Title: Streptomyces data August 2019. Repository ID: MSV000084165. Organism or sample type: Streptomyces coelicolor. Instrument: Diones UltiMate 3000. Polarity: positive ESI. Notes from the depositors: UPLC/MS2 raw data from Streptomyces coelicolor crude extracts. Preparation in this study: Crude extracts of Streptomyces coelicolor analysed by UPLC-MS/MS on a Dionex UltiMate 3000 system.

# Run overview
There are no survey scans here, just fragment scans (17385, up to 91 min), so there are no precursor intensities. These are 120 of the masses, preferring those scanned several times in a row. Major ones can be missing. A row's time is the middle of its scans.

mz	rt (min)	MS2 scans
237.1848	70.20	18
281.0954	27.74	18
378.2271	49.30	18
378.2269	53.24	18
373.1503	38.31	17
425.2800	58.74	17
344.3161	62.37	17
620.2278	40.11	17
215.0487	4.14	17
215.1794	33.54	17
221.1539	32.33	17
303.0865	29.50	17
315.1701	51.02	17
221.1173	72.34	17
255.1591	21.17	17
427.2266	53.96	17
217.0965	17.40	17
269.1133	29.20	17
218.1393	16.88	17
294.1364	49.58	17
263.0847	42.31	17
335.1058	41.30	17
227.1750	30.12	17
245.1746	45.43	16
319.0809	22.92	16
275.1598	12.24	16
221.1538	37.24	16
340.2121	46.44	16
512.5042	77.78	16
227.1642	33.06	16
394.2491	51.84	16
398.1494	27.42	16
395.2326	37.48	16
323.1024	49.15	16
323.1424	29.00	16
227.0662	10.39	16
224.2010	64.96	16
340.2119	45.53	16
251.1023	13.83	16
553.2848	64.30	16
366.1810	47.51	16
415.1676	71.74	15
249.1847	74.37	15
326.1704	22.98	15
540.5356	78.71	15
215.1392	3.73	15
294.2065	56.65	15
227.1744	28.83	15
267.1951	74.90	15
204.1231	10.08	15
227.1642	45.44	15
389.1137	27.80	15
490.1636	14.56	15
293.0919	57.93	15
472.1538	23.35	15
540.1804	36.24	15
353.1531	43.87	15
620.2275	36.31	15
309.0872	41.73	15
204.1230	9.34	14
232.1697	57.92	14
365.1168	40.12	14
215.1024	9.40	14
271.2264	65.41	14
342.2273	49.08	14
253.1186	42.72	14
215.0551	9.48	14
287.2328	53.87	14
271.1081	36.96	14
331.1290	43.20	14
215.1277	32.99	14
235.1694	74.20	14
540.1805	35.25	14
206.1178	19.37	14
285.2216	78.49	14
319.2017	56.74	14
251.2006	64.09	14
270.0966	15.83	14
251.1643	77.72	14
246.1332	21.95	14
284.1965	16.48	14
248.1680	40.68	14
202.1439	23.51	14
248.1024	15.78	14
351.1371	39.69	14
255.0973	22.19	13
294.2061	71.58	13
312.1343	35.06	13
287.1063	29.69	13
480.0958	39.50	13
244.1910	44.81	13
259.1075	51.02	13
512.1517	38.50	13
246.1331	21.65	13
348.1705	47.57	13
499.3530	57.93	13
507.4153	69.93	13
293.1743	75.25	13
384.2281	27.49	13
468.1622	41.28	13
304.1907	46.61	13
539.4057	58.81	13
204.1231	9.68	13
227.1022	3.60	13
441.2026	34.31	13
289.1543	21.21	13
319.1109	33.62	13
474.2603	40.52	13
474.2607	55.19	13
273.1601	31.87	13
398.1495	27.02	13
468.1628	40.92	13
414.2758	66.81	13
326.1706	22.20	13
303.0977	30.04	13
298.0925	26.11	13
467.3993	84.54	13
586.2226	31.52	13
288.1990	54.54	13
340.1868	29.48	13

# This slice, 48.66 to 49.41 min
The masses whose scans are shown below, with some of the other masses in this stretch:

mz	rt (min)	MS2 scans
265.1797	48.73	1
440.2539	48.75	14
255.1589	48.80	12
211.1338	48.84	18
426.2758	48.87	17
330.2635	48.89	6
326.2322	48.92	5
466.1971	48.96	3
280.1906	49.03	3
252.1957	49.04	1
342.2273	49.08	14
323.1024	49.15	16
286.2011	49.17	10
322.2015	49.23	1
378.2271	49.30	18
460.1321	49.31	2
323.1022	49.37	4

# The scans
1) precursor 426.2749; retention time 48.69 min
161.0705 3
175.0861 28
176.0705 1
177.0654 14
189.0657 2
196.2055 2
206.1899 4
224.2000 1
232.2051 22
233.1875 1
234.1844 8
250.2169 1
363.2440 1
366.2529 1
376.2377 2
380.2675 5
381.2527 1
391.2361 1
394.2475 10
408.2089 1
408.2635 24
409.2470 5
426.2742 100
Precursor loses NH3 to 409.2470, H2O to 408.2635, CH4O to 394.2475, CH2O2 to 380.2675. Ranked ion formulas (unconfirmed): C25H36N3O3+ 0.87; C23H37N3NaO3+ 0.12. Top candidate: [M+H]+ of C25H35N3O3. If C25H36N3O3+: peaks explained: 409.2470 C25H33N2O3+, 408.2635 C25H34N3O2+, 394.2475 C24H32N3O2+, 381.2527 C24H33N2O2+, 380.2675 C24H34N3O+, 376.2377 C24H30N3O+, 366.2529 C23H32N3O+, 363.2440 C24H31N2O+, 250.2169 C16H28NO+, 234.1844 C15H24NO+, 232.2051 C16H26N+, 224.2000 C14H26NO+, 206.1899 C14H24N+, 196.2055 C13H26N+, 189.0657 C10H9N2O2+, 177.0654 C9H9N2O2+, 176.0705 C10H10NO2+, 175.0861 C10H11N2O+, 161.0705 C9H9N2O+.

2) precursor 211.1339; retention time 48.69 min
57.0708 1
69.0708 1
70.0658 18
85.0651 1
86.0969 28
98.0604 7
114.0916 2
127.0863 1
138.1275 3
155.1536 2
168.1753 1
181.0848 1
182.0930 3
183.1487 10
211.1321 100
Small ions: 86.0969 C5H12N+.

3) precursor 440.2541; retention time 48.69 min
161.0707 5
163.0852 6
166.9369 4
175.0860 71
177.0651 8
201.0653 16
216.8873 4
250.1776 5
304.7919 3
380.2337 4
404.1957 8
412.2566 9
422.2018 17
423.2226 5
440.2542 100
Best ion formula, uncertain: C25H34N3O4+. This spectrum alone may not be enough to confirm it.
Peaks:
  161.0707 C9H9N2O+
  163.0852 C9H11N2O+
  175.0860 C10H11N2O+
  177.0651 C9H9N2O2+
  201.0653 C11H9N2O2+
  380.2337 C23H30N3O2+ loss of C2H4O2
  412.2566 C24H34N3O3+ loss of CO
  440.2542 precursor

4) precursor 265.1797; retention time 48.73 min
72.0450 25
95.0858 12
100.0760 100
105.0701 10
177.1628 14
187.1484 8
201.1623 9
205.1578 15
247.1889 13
Best ion formula, uncertain: C16H25O3+. This spectrum alone may not be enough to confirm it. Some main peaks are unassigned, so the spectrum may be mixed.

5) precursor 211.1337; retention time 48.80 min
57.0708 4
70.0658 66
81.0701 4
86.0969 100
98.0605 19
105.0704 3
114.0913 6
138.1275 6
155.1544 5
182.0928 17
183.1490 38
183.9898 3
Small ions: 86.0969 C5H12N+.

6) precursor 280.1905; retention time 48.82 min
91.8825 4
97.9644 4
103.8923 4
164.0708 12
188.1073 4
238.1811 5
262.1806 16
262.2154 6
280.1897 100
Best ion formula, uncertain: C16H26NO3+.
Chance of each structure for C16H25NO3 [M+H]+:
  CC1CC(O)C2(CCCN3CCCC32)C2CC(=O)OC12, p=5%
  CCCCC(O)(CC)CN(C)c1ccc(C(=O)O)cc1 (in silico), p=4%
  CC1CC(O)C23CCCN4CCCC42C(=O)CC3C1O, p=4%
  not listed, p=87%
Peaks:
  164.0708 C9H10NO2+
  238.1811 C14H24NO2+ loss of C2H2O
  262.1806 C16H24NO2+ loss of H2O
  280.1897 precursor

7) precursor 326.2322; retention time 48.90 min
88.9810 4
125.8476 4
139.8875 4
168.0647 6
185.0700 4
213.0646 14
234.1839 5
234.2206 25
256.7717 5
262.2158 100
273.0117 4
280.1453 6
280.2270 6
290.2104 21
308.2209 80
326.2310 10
Ion C18H32NO4+, likely [M+H]+ of C18H31NO4; structure open.
Peaks:
  168.0647 C8H10NO3+
  234.1839 C15H24NO+ loss of C3H8O3
  234.2206 C16H28N+ loss of C2H4O4
  262.2158 C17H28NO+ loss of CH2O2 + H2O
  280.2270 C17H30NO2+ loss of CH2O2
  290.2104 C18H28NO2+ loss of 2 H2O
  308.2209 C18H30NO3+ loss of H2O
  326.2310 precursor

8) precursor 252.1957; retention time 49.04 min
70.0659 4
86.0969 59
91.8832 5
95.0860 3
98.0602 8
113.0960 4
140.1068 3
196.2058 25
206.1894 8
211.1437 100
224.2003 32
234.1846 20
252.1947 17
Best ion formula, uncertain: C15H26NO2+.
Peaks:
  70.0659 C4H8N+
  86.0969 C5H12N+
  98.0602 C5H8NO+
  196.2058 C13H26N+ loss of C2O2
  206.1894 C14H24N+ loss of CH2O2
  224.2003 C14H26NO+ loss of CO
  234.1846 C15H24NO+ loss of H2O
  252.1947 precursor

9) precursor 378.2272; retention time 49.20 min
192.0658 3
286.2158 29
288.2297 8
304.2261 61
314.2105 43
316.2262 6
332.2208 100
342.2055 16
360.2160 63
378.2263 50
Ion C21H32NO5+, likely [M+H]+ of C21H31NO5; structure open.
Peaks:
  286.2158 C19H28NO+ loss of C2H4O4
  304.2261 C19H30NO2+ loss of C2H2O3
  314.2105 C20H28NO2+ loss of CH2O2 + H2O
  316.2262 C20H30NO2+ loss of CH2O3
  332.2208 C20H30NO3+ loss of CH2O2
  342.2055 C21H28NO3+ loss of 2 H2O
  360.2160 C21H30NO4+ loss of H2O
  378.2263 precursor

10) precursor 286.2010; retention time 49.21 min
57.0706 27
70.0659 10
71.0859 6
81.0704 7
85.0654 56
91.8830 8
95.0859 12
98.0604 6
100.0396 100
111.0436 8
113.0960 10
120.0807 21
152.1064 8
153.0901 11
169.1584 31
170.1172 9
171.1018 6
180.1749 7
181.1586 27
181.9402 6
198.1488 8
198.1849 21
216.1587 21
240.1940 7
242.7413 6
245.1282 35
Composition C15H28NO4+; not identified further.
Peaks:
  57.0706 C4H9+
  70.0659 C4H8N+
  71.0859 C5H11+
  81.0704 C6H9+
  85.0654 C5H9O+
  95.0859 C7H11+
  98.0604 C5H8NO+
  100.0396 C4H6NO2+
  111.0436 C6H7O2+
  113.0960 C7H13O+
  120.0807 C8H10N+
  152.1064 C9H14NO+
  153.0901 C9H13O2+
  169.1584 C11H21O+
  170.1172 C9H16NO2+
  171.1018 C9H15O3+
  180.1749 C12H22N+
  181.1586 C12H21O+
  198.1488 C11H20NO2+ loss of C4H8O2
  198.1849 C12H24NO+ loss of C3H4O3
  216.1587 C11H22NO3+ loss of C4H6O
  240.1940 C14H26NO2+ loss of CH2O2

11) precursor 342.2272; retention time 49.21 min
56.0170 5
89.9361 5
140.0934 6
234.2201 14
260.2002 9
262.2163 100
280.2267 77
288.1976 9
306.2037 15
Ion C18H32NO5+, likely [M+H]+ of C18H31NO5; structure open.
Peaks:
  234.2201 C16H28N+
  260.2002 C17H26NO+
  262.2163 C17H28NO+ loss of CH4O4
  280.2267 C17H30NO2+ loss of CH2O3
  288.1976 C18H26NO2+ loss of 3 H2O
  306.2037 C18H28NO3+ loss of 2 H2O

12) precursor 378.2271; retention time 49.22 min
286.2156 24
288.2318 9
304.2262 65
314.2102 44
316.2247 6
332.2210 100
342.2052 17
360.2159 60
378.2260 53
Ion C21H32NO5+, likely [M+H]+ of C21H31NO5; structure open.
Peaks:
  286.2156 C19H28NO+ loss of C2H4O4
  288.2318 C19H30NO+ loss of C2H2O4
  304.2262 C19H30NO2+ loss of C2H2O3
  314.2102 C20H28NO2+ loss of CH2O2 + H2O
  316.2247 C20H30NO2+ loss of CH2O3
  332.2210 C20H30NO3+ loss of CH2O2
  342.2052 C21H28NO3+ loss of 2 H2O
  360.2159 C21H30NO4+ loss of H2O
  378.2260 precursor

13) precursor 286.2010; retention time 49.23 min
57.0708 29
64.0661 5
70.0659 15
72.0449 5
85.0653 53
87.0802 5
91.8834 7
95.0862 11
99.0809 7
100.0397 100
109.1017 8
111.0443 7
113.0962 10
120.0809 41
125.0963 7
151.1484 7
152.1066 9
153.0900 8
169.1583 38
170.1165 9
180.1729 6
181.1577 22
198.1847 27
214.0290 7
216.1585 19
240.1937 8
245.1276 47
Composition C15H28NO4+; not identified further.
Peaks:
  57.0708 C4H9+
  70.0659 C4H8N+
  72.0449 C3H6NO+
  85.0653 C5H9O+
  87.0802 C5H11O+
  95.0862 C7H11+
  99.0809 C6H11O+
  100.0397 C4H6NO2+
  109.1017 C8H13+
  111.0443 C6H7O2+
  113.0962 C7H13O+
  120.0809 C8H10N+
  125.0963 C8H13O+
  151.1484 C11H19+
  152.1066 C9H14NO+
  153.0900 C9H13O2+
  169.1583 C11H21O+
  170.1165 C9H16NO2+
  180.1729 C12H22N+
  181.1577 C12H21O+
  198.1847 C12H24NO+ loss of C3H4O3
  216.1585 C11H22NO3+ loss of C4H6O
  240.1937 C14H26NO2+ loss of CH2O2

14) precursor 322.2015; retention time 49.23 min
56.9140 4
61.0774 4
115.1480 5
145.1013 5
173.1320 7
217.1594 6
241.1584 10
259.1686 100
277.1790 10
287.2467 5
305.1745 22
Ion C18H28NO4+, likely [M+NH4]+ of C18H24O4; structure open.
Chance of each structure for C18H24O4 [M+NH4]+:
  C=C1CCC(C2CC(=O)OC2=O)C(=O)CCC2C1CC2(C)C, p=35%
  CC(C)=C1C(=O)OC2CCC3C(=C(C)C)C(=O)OC3CCC12, p=4%
  not listed, p=61%
Peaks:
  115.1480 C8H19+
  145.1013 C11H13+
  173.1320 C13H17+
  217.1594 C15H21O+
  241.1584 C17H21O+
  259.1686 C17H23O2+ loss of CH5NO2
  277.1790 C17H25O3+ loss of CH3NO
  305.1745 C18H25O4+ loss of NH3

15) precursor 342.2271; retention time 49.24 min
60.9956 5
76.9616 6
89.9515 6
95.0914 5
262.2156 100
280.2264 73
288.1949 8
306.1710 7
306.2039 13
Ion C18H32NO5+, likely [M+H]+ of C18H31NO5; structure open.
Peaks:
  262.2156 C17H28NO+ loss of CH4O4
  280.2264 C17H30NO2+ loss of CH2O3
  288.1949 C18H26NO2+ loss of 3 H2O
  306.2039 C18H28NO3+ loss of 2 H2O

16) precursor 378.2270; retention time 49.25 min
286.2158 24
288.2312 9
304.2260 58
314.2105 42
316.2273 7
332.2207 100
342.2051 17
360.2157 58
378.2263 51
Ion C21H32NO5+, likely [M+H]+ of C21H31NO5; structure open.
Peaks:
  286.2158 C19H28NO+ loss of C2H4O4
  288.2312 C19H30NO+ loss of C2H2O4
  304.2260 C19H30NO2+ loss of C2H2O3
  314.2105 C20H28NO2+ loss of CH2O2 + H2O
  316.2273 C20H30NO2+ loss of CH2O3
  332.2207 C20H30NO3+ loss of CH2O2
  342.2051 C21H28NO3+ loss of 2 H2O
  360.2157 C21H30NO4+ loss of H2O
  378.2263 precursor

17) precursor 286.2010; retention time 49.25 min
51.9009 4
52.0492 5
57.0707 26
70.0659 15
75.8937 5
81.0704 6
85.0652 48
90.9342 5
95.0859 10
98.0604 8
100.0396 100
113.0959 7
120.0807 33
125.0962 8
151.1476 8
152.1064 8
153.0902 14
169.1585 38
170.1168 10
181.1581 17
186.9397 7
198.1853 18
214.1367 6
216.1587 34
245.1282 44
Composition C15H28NO4+; not identified further.
Peaks:
  57.0707 C4H9+
  70.0659 C4H8N+
  81.0704 C6H9+
  85.0652 C5H9O+
  95.0859 C7H11+
  98.0604 C5H8NO+
  100.0396 C4H6NO2+
  113.0959 C7H13O+
  120.0807 C8H10N+
  125.0962 C8H13O+
  151.1476 C11H19+
  152.1064 C9H14NO+
  153.0902 C9H13O2+
  169.1585 C11H21O+
  170.1168 C9H16NO2+
  181.1581 C12H21O+
  198.1853 C12H24NO+ loss of C3H4O3
  216.1587 C11H22NO3+ loss of C4H6O

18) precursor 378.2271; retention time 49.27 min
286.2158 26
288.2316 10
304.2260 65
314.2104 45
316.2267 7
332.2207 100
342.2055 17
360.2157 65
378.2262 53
Ion C21H32NO5+, likely [M+H]+ of C21H31NO5; structure open.
Peaks:
  286.2158 C19H28NO+ loss of C2H4O4
  288.2316 C19H30NO+ loss of C2H2O4
  304.2260 C19H30NO2+ loss of C2H2O3
  314.2104 C20H28NO2+ loss of CH2O2 + H2O
  316.2267 C20H30NO2+ loss of CH2O3
  332.2207 C20H30NO3+ loss of CH2O2
  342.2055 C21H28NO3+ loss of 2 H2O
  360.2157 C21H30NO4+ loss of H2O
  378.2262 precursor

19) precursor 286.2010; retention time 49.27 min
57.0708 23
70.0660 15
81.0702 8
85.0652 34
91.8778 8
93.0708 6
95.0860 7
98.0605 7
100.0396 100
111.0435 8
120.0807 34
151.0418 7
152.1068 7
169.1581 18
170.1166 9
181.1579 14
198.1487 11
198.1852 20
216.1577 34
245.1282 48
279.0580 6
Composition C15H28NO4+; not identified further.
Peaks:
  57.0708 C4H9+
  70.0660 C4H8N+
  81.0702 C6H9+
  85.0652 C5H9O+
  93.0708 C7H9+
  95.0860 C7H11+
  98.0605 C5H8NO+
  100.0396 C4H6NO2+
  111.0435 C6H7O2+
  120.0807 C8H10N+
  152.1068 C9H14NO+
  169.1581 C11H21O+
  170.1166 C9H16NO2+
  181.1579 C12H21O+
  198.1487 C11H20NO2+ loss of C4H8O2
  198.1852 C12H24NO+ loss of C3H4O3
  216.1577 C11H22NO3+ loss of C4H6O

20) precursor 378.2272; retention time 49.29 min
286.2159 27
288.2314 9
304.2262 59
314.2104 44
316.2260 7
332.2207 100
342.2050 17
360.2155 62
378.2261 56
Ion C21H32NO5+, likely [M+H]+ of C21H31NO5; structure open.
Peaks:
  286.2159 C19H28NO+ loss of C2H4O4
  288.2314 C19H30NO+ loss of C2H2O4
  304.2262 C19H30NO2+ loss of C2H2O3
  314.2104 C20H28NO2+ loss of CH2O2 + H2O
  316.2260 C20H30NO2+ loss of CH2O3
  332.2207 C20H30NO3+ loss of CH2O2
  342.2050 C21H28NO3+ loss of 2 H2O
  360.2155 C21H30NO4+ loss of H2O
  378.2261 precursor

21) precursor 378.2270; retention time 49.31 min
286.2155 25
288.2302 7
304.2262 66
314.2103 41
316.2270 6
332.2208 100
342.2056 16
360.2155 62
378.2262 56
Ion C21H32NO5+, likely [M+H]+ of C21H31NO5; structure open.
Peaks:
  286.2155 C19H28NO+ loss of C2H4O4
  288.2302 C19H30NO+ loss of C2H2O4
  304.2262 C19H30NO2+ loss of C2H2O3
  314.2103 C20H28NO2+ loss of CH2O2 + H2O
  316.2270 C20H30NO2+ loss of CH2O3
  332.2208 C20H30NO3+ loss of CH2O2
  342.2056 C21H28NO3+ loss of 2 H2O
  360.2155 C21H30NO4+ loss of H2O
  378.2262 precursor

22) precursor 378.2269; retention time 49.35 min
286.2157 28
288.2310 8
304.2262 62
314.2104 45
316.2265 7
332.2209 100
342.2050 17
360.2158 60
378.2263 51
Ion C21H32NO5+, likely [M+H]+ of C21H31NO5; structure open.
Peaks:
  286.2157 C19H28NO+ loss of C2H4O4
  288.2310 C19H30NO+ loss of C2H2O4
  304.2262 C19H30NO2+ loss of C2H2O3
  314.2104 C20H28NO2+ loss of CH2O2 + H2O
  316.2265 C20H30NO2+ loss of CH2O3
  332.2209 C20H30NO3+ loss of CH2O2
  342.2050 C21H28NO3+ loss of 2 H2O
  360.2158 C21H30NO4+ loss of H2O
  378.2263 precursor

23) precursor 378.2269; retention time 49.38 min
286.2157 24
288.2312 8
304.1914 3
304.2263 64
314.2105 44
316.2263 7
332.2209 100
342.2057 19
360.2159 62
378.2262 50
Ion C21H32NO5+, likely [M+H]+ of C21H31NO5; structure open.
Peaks:
  286.2157 C19H28NO+ loss of C2H4O4
  288.2312 C19H30NO+ loss of C2H2O4
  304.2263 C19H30NO2+ loss of C2H2O3
  314.2105 C20H28NO2+ loss of CH2O2 + H2O
  316.2263 C20H30NO2+ loss of CH2O3
  332.2209 C20H30NO3+ loss of CH2O2
  342.2057 C21H28NO3+ loss of 2 H2O
  360.2159 C21H30NO4+ loss of H2O
  378.2262 precursor

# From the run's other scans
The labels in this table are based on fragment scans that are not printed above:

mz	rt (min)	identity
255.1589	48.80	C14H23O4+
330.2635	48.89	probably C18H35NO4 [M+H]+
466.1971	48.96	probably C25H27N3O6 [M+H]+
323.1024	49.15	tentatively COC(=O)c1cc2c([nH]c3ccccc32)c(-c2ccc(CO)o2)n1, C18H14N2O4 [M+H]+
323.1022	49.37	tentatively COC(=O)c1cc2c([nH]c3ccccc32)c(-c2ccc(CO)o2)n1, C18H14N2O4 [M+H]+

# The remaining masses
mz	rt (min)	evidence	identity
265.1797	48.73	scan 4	tentatively C16H25O3+ (the spectrum may be mixed)
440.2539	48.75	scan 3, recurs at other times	tentatively C25H34N3O4+ (perhaps background, or a peak's tail)
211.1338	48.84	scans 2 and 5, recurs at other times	unlabelled (perhaps background, or a peak's tail)
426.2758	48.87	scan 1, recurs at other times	unlabelled (perhaps background, or a peak's tail)
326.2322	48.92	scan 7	probably C18H31NO4 [M+H]+
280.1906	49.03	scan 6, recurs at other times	tentatively C16H26NO3+ (perhaps background, or a peak's tail)
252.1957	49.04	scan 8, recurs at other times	tentatively C15H26NO2+ (perhaps background, or a peak's tail)
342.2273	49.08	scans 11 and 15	probably C18H31NO5 [M+H]+
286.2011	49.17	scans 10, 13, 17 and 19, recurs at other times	C15H28NO4+ (perhaps background, or a peak's tail)
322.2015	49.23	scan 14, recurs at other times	probably C18H24O4 [M+NH4]+ (perhaps background, or a peak's tail)
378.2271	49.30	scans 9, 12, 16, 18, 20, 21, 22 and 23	probably C21H31NO5 [M+H]+
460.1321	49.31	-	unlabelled